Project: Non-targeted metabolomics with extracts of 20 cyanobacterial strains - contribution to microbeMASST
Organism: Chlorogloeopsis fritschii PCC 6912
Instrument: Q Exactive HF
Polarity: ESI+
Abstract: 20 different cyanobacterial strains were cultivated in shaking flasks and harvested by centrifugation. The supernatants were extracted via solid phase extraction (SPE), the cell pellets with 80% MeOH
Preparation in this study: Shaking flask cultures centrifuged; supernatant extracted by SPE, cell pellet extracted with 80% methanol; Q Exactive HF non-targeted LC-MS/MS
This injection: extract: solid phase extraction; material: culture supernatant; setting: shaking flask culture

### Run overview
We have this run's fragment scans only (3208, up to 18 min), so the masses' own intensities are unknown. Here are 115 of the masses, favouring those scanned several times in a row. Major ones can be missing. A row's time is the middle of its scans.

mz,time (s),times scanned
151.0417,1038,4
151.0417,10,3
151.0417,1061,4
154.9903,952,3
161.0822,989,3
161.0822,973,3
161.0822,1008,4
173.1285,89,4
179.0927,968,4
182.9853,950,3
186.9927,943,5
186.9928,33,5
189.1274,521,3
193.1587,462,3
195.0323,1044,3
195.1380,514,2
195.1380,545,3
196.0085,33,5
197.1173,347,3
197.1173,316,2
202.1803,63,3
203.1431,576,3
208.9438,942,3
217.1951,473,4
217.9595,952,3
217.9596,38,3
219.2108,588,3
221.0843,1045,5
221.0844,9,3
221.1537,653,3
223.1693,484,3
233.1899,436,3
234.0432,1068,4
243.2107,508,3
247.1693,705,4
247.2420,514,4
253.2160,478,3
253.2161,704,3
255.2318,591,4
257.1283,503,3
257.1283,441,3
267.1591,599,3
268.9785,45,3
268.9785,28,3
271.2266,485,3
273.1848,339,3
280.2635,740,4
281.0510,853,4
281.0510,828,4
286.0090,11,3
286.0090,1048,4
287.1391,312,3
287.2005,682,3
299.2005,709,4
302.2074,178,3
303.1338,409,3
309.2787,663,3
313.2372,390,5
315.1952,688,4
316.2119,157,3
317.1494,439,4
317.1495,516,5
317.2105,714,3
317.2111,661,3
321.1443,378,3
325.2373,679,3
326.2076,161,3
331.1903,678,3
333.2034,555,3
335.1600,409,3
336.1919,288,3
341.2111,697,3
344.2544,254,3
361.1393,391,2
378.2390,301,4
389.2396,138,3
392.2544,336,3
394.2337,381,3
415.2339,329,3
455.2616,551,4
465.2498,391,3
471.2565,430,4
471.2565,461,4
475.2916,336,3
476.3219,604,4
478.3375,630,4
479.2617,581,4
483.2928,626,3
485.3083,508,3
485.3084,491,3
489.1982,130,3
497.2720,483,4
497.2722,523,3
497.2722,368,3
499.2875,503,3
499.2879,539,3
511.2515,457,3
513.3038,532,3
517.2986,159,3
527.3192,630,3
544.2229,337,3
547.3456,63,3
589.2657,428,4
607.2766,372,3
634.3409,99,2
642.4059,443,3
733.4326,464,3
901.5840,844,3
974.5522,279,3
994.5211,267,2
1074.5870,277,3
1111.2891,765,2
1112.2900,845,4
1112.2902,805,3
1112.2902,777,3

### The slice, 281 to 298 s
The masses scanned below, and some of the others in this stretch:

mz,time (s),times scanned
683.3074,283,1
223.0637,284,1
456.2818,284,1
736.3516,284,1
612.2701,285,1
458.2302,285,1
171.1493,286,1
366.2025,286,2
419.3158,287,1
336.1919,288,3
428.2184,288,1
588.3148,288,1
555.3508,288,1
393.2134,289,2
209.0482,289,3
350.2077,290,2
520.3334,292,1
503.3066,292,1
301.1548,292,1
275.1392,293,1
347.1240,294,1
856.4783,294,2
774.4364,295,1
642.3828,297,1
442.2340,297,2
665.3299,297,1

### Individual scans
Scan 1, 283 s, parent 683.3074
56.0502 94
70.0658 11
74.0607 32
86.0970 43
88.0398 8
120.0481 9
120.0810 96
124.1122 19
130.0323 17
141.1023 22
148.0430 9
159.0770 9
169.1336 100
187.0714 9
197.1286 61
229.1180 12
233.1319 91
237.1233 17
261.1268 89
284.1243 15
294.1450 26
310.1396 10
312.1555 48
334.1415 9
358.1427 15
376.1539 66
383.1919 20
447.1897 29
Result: Small ions: 169.1336 C9H17N2O+, 159.0770 C6H11N2O3+, 141.1023 C7H13N2O+, 124.1122 C8H14N+, 120.0810 C8H10N+, 88.0398 C3H6NO2+, 86.0970 C5H12N+, 74.0607 C3H8NO+, 70.0658 C4H8N+.

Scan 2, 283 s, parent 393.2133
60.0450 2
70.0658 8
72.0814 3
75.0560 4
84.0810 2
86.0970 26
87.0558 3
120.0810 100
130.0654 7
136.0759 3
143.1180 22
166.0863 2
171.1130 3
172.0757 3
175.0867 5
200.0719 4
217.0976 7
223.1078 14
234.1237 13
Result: C19H29N4O5+; most likely C19H28N4O5 as [M+H]+. No structure assigned. Class: Polypeptides.
Peaks:
  234.1237 C12H16N3O2+ (C7H13NO3 lost)
  223.1078 C11H15N2O3+ (C8H14N2O2 lost)
  217.0976 C12H13N2O2+ (C7H16N2O3 lost)
  175.0867 C10H11N2O+
  143.1180 C7H15N2O+
  130.0654 C9H8N+
  120.0810 C8H10N+
  86.0970 C5H12N+
  70.0658 C4H8N+

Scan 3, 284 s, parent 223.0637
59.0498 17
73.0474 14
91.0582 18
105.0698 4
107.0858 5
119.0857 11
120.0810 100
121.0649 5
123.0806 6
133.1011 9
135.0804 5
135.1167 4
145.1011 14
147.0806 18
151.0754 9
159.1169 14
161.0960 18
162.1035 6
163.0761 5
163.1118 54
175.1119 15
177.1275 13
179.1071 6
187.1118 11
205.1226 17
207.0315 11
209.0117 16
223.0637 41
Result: Small ions: 120.0810 C8H10N+, 119.0857 C9H11+.

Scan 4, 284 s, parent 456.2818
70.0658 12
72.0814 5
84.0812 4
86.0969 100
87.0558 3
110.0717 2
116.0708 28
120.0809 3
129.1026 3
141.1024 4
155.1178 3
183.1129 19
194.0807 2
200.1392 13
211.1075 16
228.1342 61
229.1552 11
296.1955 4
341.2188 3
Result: C21H38N5O6+; most likely C21H37N5O6 as [M+H]+. No structure assigned.
Peaks:
  229.1552 C11H21N2O3+
  228.1342 C10H18N3O3+
  211.1075 C10H15N2O3+
  200.1392 C9H18N3O2+
  183.1129 C9H15N2O2+
  116.0708 C5H10NO2+
  86.0969 C5H12N+
  84.0812 C5H10N+
  72.0814 C4H10N+
  70.0658 C4H8N+

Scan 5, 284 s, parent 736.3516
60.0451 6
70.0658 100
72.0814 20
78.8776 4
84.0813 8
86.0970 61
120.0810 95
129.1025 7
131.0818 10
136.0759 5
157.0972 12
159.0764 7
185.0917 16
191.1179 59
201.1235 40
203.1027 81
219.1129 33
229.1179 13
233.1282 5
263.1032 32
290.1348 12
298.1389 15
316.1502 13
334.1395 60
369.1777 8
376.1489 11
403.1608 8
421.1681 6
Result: Small ions: 159.0764 C6H11N2O3+, 157.0972 C7H13N2O2+, 131.0818 C5H11N2O2+, 129.1025 C6H13N2O+, 120.0810 C8H10N+, 86.0970 C5H12N+, 84.0813 C5H10N+, 72.0814 C4H10N+, 70.0658 C4H8N+.

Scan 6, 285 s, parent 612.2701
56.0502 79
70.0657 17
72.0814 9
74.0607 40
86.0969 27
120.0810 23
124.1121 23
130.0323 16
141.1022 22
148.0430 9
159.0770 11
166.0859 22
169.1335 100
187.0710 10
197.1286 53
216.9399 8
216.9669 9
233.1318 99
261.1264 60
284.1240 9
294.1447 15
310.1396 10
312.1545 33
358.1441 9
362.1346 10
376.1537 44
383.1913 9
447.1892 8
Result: C27H42N5O9S+; most likely C27H41N5O9S as [M+H]+. No structure assigned. Class: Carboxylic acids and derivatives.
Peaks:
  447.1892 C21H27N4O7+ (C6H15NO2S lost)
  383.1913 C21H27N4OS+
  376.1537 C15H26N3O6S+
  358.1441 C15H24N3O5S+
  312.1545 C18H22N3S+
  233.1318 C10H21N2O2S+
  216.9669 C4HN4O5S+
  197.1286 C10H17N2O2+
  187.0710 C7H11N2O4+
  169.1335 C9H17N2O+
  166.0859 C9H12NO2+
  159.0770 C6H11N2O3+
  148.0430 C5H10NO2S+
  141.1022 C7H13N2O+
  130.0323 C5H8NOS+
  124.1121 C8H14N+
  120.0810 C8H10N+
  86.0969 C5H12N+
  74.0607 C3H8NO+
  72.0814 C4H10N+
  70.0657 C4H8N+
  56.0502 C3H6N+

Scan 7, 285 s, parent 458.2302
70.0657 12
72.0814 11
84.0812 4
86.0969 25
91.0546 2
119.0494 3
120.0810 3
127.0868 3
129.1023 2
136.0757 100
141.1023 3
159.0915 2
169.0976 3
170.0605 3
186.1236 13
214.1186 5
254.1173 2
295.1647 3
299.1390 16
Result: C24H32N3O6+; most likely C24H31N3O6 as [M+H]+. No structure assigned.
Chance of each structure for C24H31N3O6 [M+H]+:
  Tyr-Tyr-Leu, CC(C)CC(NC(=O)C(Cc1ccc(O)cc1)NC(=O)C(N)Cc1ccc(O)cc1)C(=O)O, p=6%
  Tyr-Leu-Tyr, CC(C)CC(NC(=O)C(N)Cc1ccc(O)cc1)C(=O)NC(Cc1ccc(O)cc1)C(=O)O, p=4%
  Tyr-Tyr-Ile, CCC(C)C(NC(=O)C(Cc1ccc(O)cc1)NC(=O)C(N)Cc1ccc(O)cc1)C(=O)O, p=3%
  none of these, p=87%
Peaks:
  299.1390 C17H19N2O3+ (C7H13NO3 lost)
  214.1186 C9H16N3O3+
  186.1236 C8H16N3O2+
  136.0757 C8H10NO+
  86.0969 C5H12N+
  72.0814 C4H10N+
  70.0657 C4H8N+

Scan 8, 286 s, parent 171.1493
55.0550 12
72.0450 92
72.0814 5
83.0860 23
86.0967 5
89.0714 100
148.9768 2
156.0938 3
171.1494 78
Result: C9H19N2O+; most likely C9H18N2O as [M+H]+. No structure assigned.
Chance of each structure for C9H18N2O [M+H]+:
  3-Cyclohexyl-1,1-dimethylurea, CN(C)C(=O)NC1CCCCC1, p=28%
  none of these, p=72%
Peaks:
  171.1494 C9H19N2O+ precursor
  89.0714 C3H9N2O+ (C6H10 lost)
  86.0967 C5H12N+ (C4H7NO lost)
  83.0860 C6H11+ (C3H8N2O lost)
  72.0814 C4H10N+ (C5H9NO lost)
  72.0450 C3H6NO+ (C6H13N lost)
  55.0550 C4H7+ (C5H12N2O lost)

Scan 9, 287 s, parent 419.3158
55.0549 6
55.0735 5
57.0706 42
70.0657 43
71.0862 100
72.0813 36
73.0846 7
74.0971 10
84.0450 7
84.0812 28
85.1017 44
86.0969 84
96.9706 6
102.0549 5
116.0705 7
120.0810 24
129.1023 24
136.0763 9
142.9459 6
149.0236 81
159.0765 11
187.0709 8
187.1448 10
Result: Small ions: 159.0765 C6H11N2O3+, 136.0763 C8H10NO+, 129.1023 C6H13N2O+, 120.0810 C8H10N+, 116.0705 C5H10NO2+, 102.0549 C4H8NO2+, 86.0969 C5H12N+, 85.1017 C6H13+, 84.0812 C5H10N+, 84.0450 C4H6NO+, 74.0971 C4H12N+, 72.0813 C4H10N+, 71.0862 C5H11+, 70.0657 C4H8N+.

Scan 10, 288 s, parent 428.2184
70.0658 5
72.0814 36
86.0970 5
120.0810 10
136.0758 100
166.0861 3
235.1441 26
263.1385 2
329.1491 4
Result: [M+H]+ of C23H29N3O5; probably Tyr-Val-Phe, CC(C)C(NC(=O)C(N)Cc1ccc(O)cc1)C(=O)NC(Cc1ccccc1)C(=O)O or a near isomer. Class: Carboxylic acids and derivatives.
Peaks:
  235.1441 C13H19N2O2+ (C10H11NO3 lost)
  136.0758 C8H10NO+
  120.0810 C8H10N+
  86.0970 C5H12N+
  72.0814 C4H10N+
  70.0658 C4H8N+

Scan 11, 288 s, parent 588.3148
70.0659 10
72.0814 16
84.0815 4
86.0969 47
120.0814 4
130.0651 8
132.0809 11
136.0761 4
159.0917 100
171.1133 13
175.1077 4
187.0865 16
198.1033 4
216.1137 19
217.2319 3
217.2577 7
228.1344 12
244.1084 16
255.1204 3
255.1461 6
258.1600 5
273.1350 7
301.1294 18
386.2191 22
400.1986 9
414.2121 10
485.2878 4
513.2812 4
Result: Small ions: 171.1133 C8H15N2O2+, 159.0917 C10H11N2+, 132.0809 C9H10N+, 130.0651 C9H8N+, 86.0969 C5H12N+, 72.0814 C4H10N+.

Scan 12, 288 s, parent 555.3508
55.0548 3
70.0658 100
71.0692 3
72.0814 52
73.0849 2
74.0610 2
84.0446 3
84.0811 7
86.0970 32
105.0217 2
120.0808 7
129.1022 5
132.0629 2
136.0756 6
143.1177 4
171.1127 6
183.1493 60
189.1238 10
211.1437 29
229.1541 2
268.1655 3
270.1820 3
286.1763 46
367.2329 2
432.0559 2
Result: Small ions: 136.0756 C8H10NO+, 129.1022 C6H13N2O+, 120.0808 C8H10N+, 86.0970 C5H12N+, 84.0811 C5H10N+, 72.0814 C4H10N+, 70.0658 C4H8N+.

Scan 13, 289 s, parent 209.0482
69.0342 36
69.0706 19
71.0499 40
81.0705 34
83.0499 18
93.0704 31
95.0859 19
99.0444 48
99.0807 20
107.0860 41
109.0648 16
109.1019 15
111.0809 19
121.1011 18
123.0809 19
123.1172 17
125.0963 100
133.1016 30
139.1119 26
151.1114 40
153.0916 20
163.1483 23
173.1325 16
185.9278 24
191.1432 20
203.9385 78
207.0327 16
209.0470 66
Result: Likely inorganic or metal-containing ion. This scan alone may not settle the call.

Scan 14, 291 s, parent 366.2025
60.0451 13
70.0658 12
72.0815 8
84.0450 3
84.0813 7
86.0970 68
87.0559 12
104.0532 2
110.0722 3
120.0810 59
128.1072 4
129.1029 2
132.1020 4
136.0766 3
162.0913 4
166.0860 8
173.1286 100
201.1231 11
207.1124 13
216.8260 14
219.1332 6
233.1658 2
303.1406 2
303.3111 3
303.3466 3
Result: Tentatively Ser-Leu-Phe, CC(C)CC(NC(=O)C(N)CO)C(=O)NC(Cc1ccccc1)C(=O)O or a related isomer (C18H27N3O5, [M+H]+). Class: Polypeptides.
Chance of each structure for C18H27N3O5 [M+H]+:
  Ser-Leu-Phe, CC(C)CC(NC(=O)C(N)CO)C(=O)NC(Cc1ccccc1)C(=O)O, p=26%
  Ser-Ile-Phe, CCC(C)C(NC(=O)C(N)CO)C(=O)NC(Cc1ccccc1)C(=O)O, p=7%
  none of these, p=67%
Peaks:
  207.1124 C11H15N2O2+ (C7H13NO3 lost)
  201.1231 C9H17N2O3+ (C9H11NO2 lost)
  173.1286 C8H17N2O2+ (C10H11NO3 lost)
  166.0860 C9H12NO2+
  162.0913 C10H12NO+
  132.1020 C6H14NO2+
  128.1072 C7H14NO+
  120.0810 C8H10N+
  87.0559 C3H7N2O+
  86.0970 C5H12N+
  84.0813 C5H10N+
  72.0815 C4H10N+
  70.0658 C4H8N+
  60.0451 C2H6NO+

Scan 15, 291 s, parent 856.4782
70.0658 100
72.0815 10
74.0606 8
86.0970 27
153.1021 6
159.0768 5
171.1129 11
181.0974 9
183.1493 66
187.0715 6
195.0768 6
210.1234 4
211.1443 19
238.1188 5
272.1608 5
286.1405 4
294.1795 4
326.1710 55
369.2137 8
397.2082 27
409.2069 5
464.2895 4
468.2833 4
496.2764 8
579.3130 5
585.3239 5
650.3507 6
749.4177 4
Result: Small ions: 171.1129 C8H15N2O2+, 86.0970 C5H12N+, 74.0606 C3H8NO+, 70.0658 C4H8N+.

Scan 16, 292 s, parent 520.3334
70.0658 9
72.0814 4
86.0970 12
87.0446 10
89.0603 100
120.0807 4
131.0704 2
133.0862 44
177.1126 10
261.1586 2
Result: Ion formula C22H50NO12+; adduct and structure open. Class: Organooxygen compounds.
Peaks:
  177.1126 C8H17O4+
  133.0862 C6H13O3+
  89.0603 C4H9O2+
  87.0446 C4H7O2+

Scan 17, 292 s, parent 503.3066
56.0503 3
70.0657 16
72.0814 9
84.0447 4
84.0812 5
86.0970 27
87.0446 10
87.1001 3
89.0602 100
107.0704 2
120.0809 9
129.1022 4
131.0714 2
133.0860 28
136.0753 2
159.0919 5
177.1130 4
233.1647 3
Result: Small ions: 159.0919 C10H11N2+, 133.0860 C6H13O3+, 120.0809 C8H10N+, 89.0602 C4H9O2+, 87.0446 C4H7O2+, 86.0970 C5H12N+, 72.0814 C4H10N+, 70.0657 C4H8N+.

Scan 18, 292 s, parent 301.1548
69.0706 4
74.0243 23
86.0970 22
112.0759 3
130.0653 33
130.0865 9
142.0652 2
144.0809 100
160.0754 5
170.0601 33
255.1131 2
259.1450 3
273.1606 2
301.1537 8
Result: Ion formula C17H21N2O3+; adduct and structure open.
Peaks:
  301.1537 C17H21N2O3+ precursor
  170.0601 C11H8NO+ (C6H13NO2 lost)
  160.0754 C10H10NO+ (C7H11NO2 lost)
  144.0809 C10H10N+ (C7H11NO3 lost)
  130.0865 C6H12NO2+ (C11H9NO lost)
  130.0653 C9H8N+ (C8H13NO3 lost)
  86.0970 C5H12N+
  74.0243 C2H4NO2+

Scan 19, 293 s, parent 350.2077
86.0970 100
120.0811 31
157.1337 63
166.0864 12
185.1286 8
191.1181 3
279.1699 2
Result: [M+H]+ of C18H27N3O4; probably Ile-Ala-Phe, CCC(C)C(N)C(=O)NC(C)C(=O)NC(Cc1ccccc1)C(=O)O or a near isomer. Class: Polypeptides.
Peaks:
  185.1286 C9H17N2O2+ (C9H11NO2 lost)
  166.0864 C9H12NO2+ (C9H16N2O2 lost)
  157.1337 C8H17N2O+ (C10H11NO3 lost)
  120.0811 C8H10N+
  86.0970 C5H12N+

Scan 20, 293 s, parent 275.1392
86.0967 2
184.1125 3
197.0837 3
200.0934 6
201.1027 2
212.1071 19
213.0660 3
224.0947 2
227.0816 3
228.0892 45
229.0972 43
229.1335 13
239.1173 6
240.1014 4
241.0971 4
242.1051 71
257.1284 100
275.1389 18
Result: C15H19N2O3+; most likely C15H18N2O3 as [M+H]+. No structure assigned.
Peaks:
  275.1389 C15H19N2O3+ precursor
  257.1284 C15H17N2O2+ (H2O lost)
  242.1051 C14H14N2O2+•
  229.1335 C14H17N2O+ (CH2O2 lost)
  229.0972 C13H13N2O2+ (C2H6O lost)
  228.0892 C13H12N2O2+•
  212.1071 C14H14NO+ (CH5NO2 lost)

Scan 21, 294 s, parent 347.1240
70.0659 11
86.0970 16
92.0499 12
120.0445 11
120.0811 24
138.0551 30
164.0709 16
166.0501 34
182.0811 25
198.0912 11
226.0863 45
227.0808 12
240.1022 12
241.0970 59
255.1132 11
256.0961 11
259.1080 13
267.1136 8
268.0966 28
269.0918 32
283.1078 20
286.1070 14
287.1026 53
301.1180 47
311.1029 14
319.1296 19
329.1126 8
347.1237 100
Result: C17H19N2O6+; most likely C17H18N2O6 as [M+H]+. No structure assigned.
Peaks:
  347.1237 C17H19N2O6+ precursor
  319.1296 C16H19N2O5+ (CO lost)
  311.1029 C17H15N2O4+ (2 H2O lost)
  287.1026 C15H15N2O4+ (C2H4O2 lost)
  283.1078 C16H15N2O3+ (CH2O2 + H2O lost)
  268.0966 C16H14NO3+ (CH5NO3 lost)
  267.1136 C16H15N2O2+ (CH4O4 lost)
  259.1080 C14H15N2O3+ (C3H4O3 lost)
  255.1132 C15H15N2O2+ (C2H4O4 lost)
  241.0970 C14H13N2O2+ (C3H6O4 lost)
  240.1022 C15H14NO2+ (C2H5NO4 lost)
  226.0863 C14H12NO2+ (C3H7NO4 lost)
  198.0912 C13H12NO+ (C4H7NO5 lost)
  182.0811 C9H12NO3+ (C8H7NO3 lost)
  166.0501 C8H8NO3+ (C9H11NO3 lost)
  164.0709 C9H10NO2+ (C8H9NO4 lost)
  138.0551 C7H8NO2+
  120.0811 C8H10N+
  120.0445 C7H6NO+
  92.0499 C6H6N+
  86.0970 C5H12N+
  70.0659 C4H8N+

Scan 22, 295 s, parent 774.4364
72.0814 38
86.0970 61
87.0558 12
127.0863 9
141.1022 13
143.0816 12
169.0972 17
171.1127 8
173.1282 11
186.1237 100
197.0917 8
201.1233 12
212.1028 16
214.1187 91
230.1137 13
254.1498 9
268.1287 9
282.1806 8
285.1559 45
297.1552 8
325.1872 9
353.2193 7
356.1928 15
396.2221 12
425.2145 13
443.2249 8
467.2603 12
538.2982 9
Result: Small ions: 169.0972 C8H13N2O2+, 143.0816 C6H11N2O2+, 141.1022 C7H13N2O+, 87.0558 C3H7N2O+, 86.0970 C5H12N+, 72.0814 C4H10N+.

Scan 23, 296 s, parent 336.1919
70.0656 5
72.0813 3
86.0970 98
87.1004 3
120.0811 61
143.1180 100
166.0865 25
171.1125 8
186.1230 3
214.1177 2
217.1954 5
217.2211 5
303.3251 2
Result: C17H26N3O4+; most likely C17H25N3O4 as [M+H]+. No structure assigned.
Chance of each structure for C17H25N3O4 [M+H]+:
  Gly-Leu-Phe, CC(C)CC(NC(=O)CN)C(=O)NC(Cc1ccccc1)C(=O)O, p=20%
  Leu-Gly-Phe, CC(C)CC(N)C(=O)NCC(=O)NC(Cc1ccccc1)C(=O)O, p=5%
  Val-Ala-Phe, CC(NC(=O)C(N)C(C)C)C(=O)NC(Cc1ccccc1)C(=O)O, p=4%
  none of these, p=71%
Peaks:
  217.1954 C16H25+ (CHN3O4 lost)
  171.1125 C8H15N2O2+ (C9H11NO2 lost)
  166.0865 C9H12NO2+ (C8H14N2O2 lost)
  143.1180 C7H15N2O+ (C10H11NO3 lost)
  120.0811 C8H10N+
  86.0970 C5H12N+
  70.0656 C4H8N+

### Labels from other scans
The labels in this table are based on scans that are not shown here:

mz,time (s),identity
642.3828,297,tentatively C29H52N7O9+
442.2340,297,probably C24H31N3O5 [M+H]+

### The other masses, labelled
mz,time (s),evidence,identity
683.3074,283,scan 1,unassigned
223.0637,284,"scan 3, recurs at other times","unassigned (perhaps background, or a peak's tail)"
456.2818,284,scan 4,probably C21H37N5O6 [M+H]+
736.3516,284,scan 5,unassigned
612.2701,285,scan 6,probably C27H41N5O9S [M+H]+
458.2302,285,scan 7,probably C24H31N3O6 [M+H]+
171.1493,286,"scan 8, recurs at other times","probably C9H18N2O [M+H]+ (perhaps background, or a peak's tail)"
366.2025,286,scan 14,"tentatively Ser-Leu-Phe or an isomer, C18H27N3O5 [M+H]+"
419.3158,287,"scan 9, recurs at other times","unassigned (perhaps background, or a peak's tail)"
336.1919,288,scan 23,probably C17H25N3O4 [M+H]+
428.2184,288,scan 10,"likely Tyr-Val-Phe or an isomer, C23H29N3O5 [M+H]+"
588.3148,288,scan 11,unassigned
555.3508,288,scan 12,unassigned
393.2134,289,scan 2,probably C19H28N4O5 [M+H]+
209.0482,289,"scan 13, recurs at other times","probably an inorganic or metal-containing ion (perhaps background, or a peak's tail)"
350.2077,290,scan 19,"likely Ile-Ala-Phe or an isomer, C18H27N3O4 [M+H]+"
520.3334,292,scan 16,C22H50NO12+
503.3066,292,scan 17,unassigned
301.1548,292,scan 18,C17H21N2O3+
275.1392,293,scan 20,probably C15H18N2O3 [M+H]+
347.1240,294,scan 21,probably C17H18N2O6 [M+H]+
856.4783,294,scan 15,unassigned
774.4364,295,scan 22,unassigned
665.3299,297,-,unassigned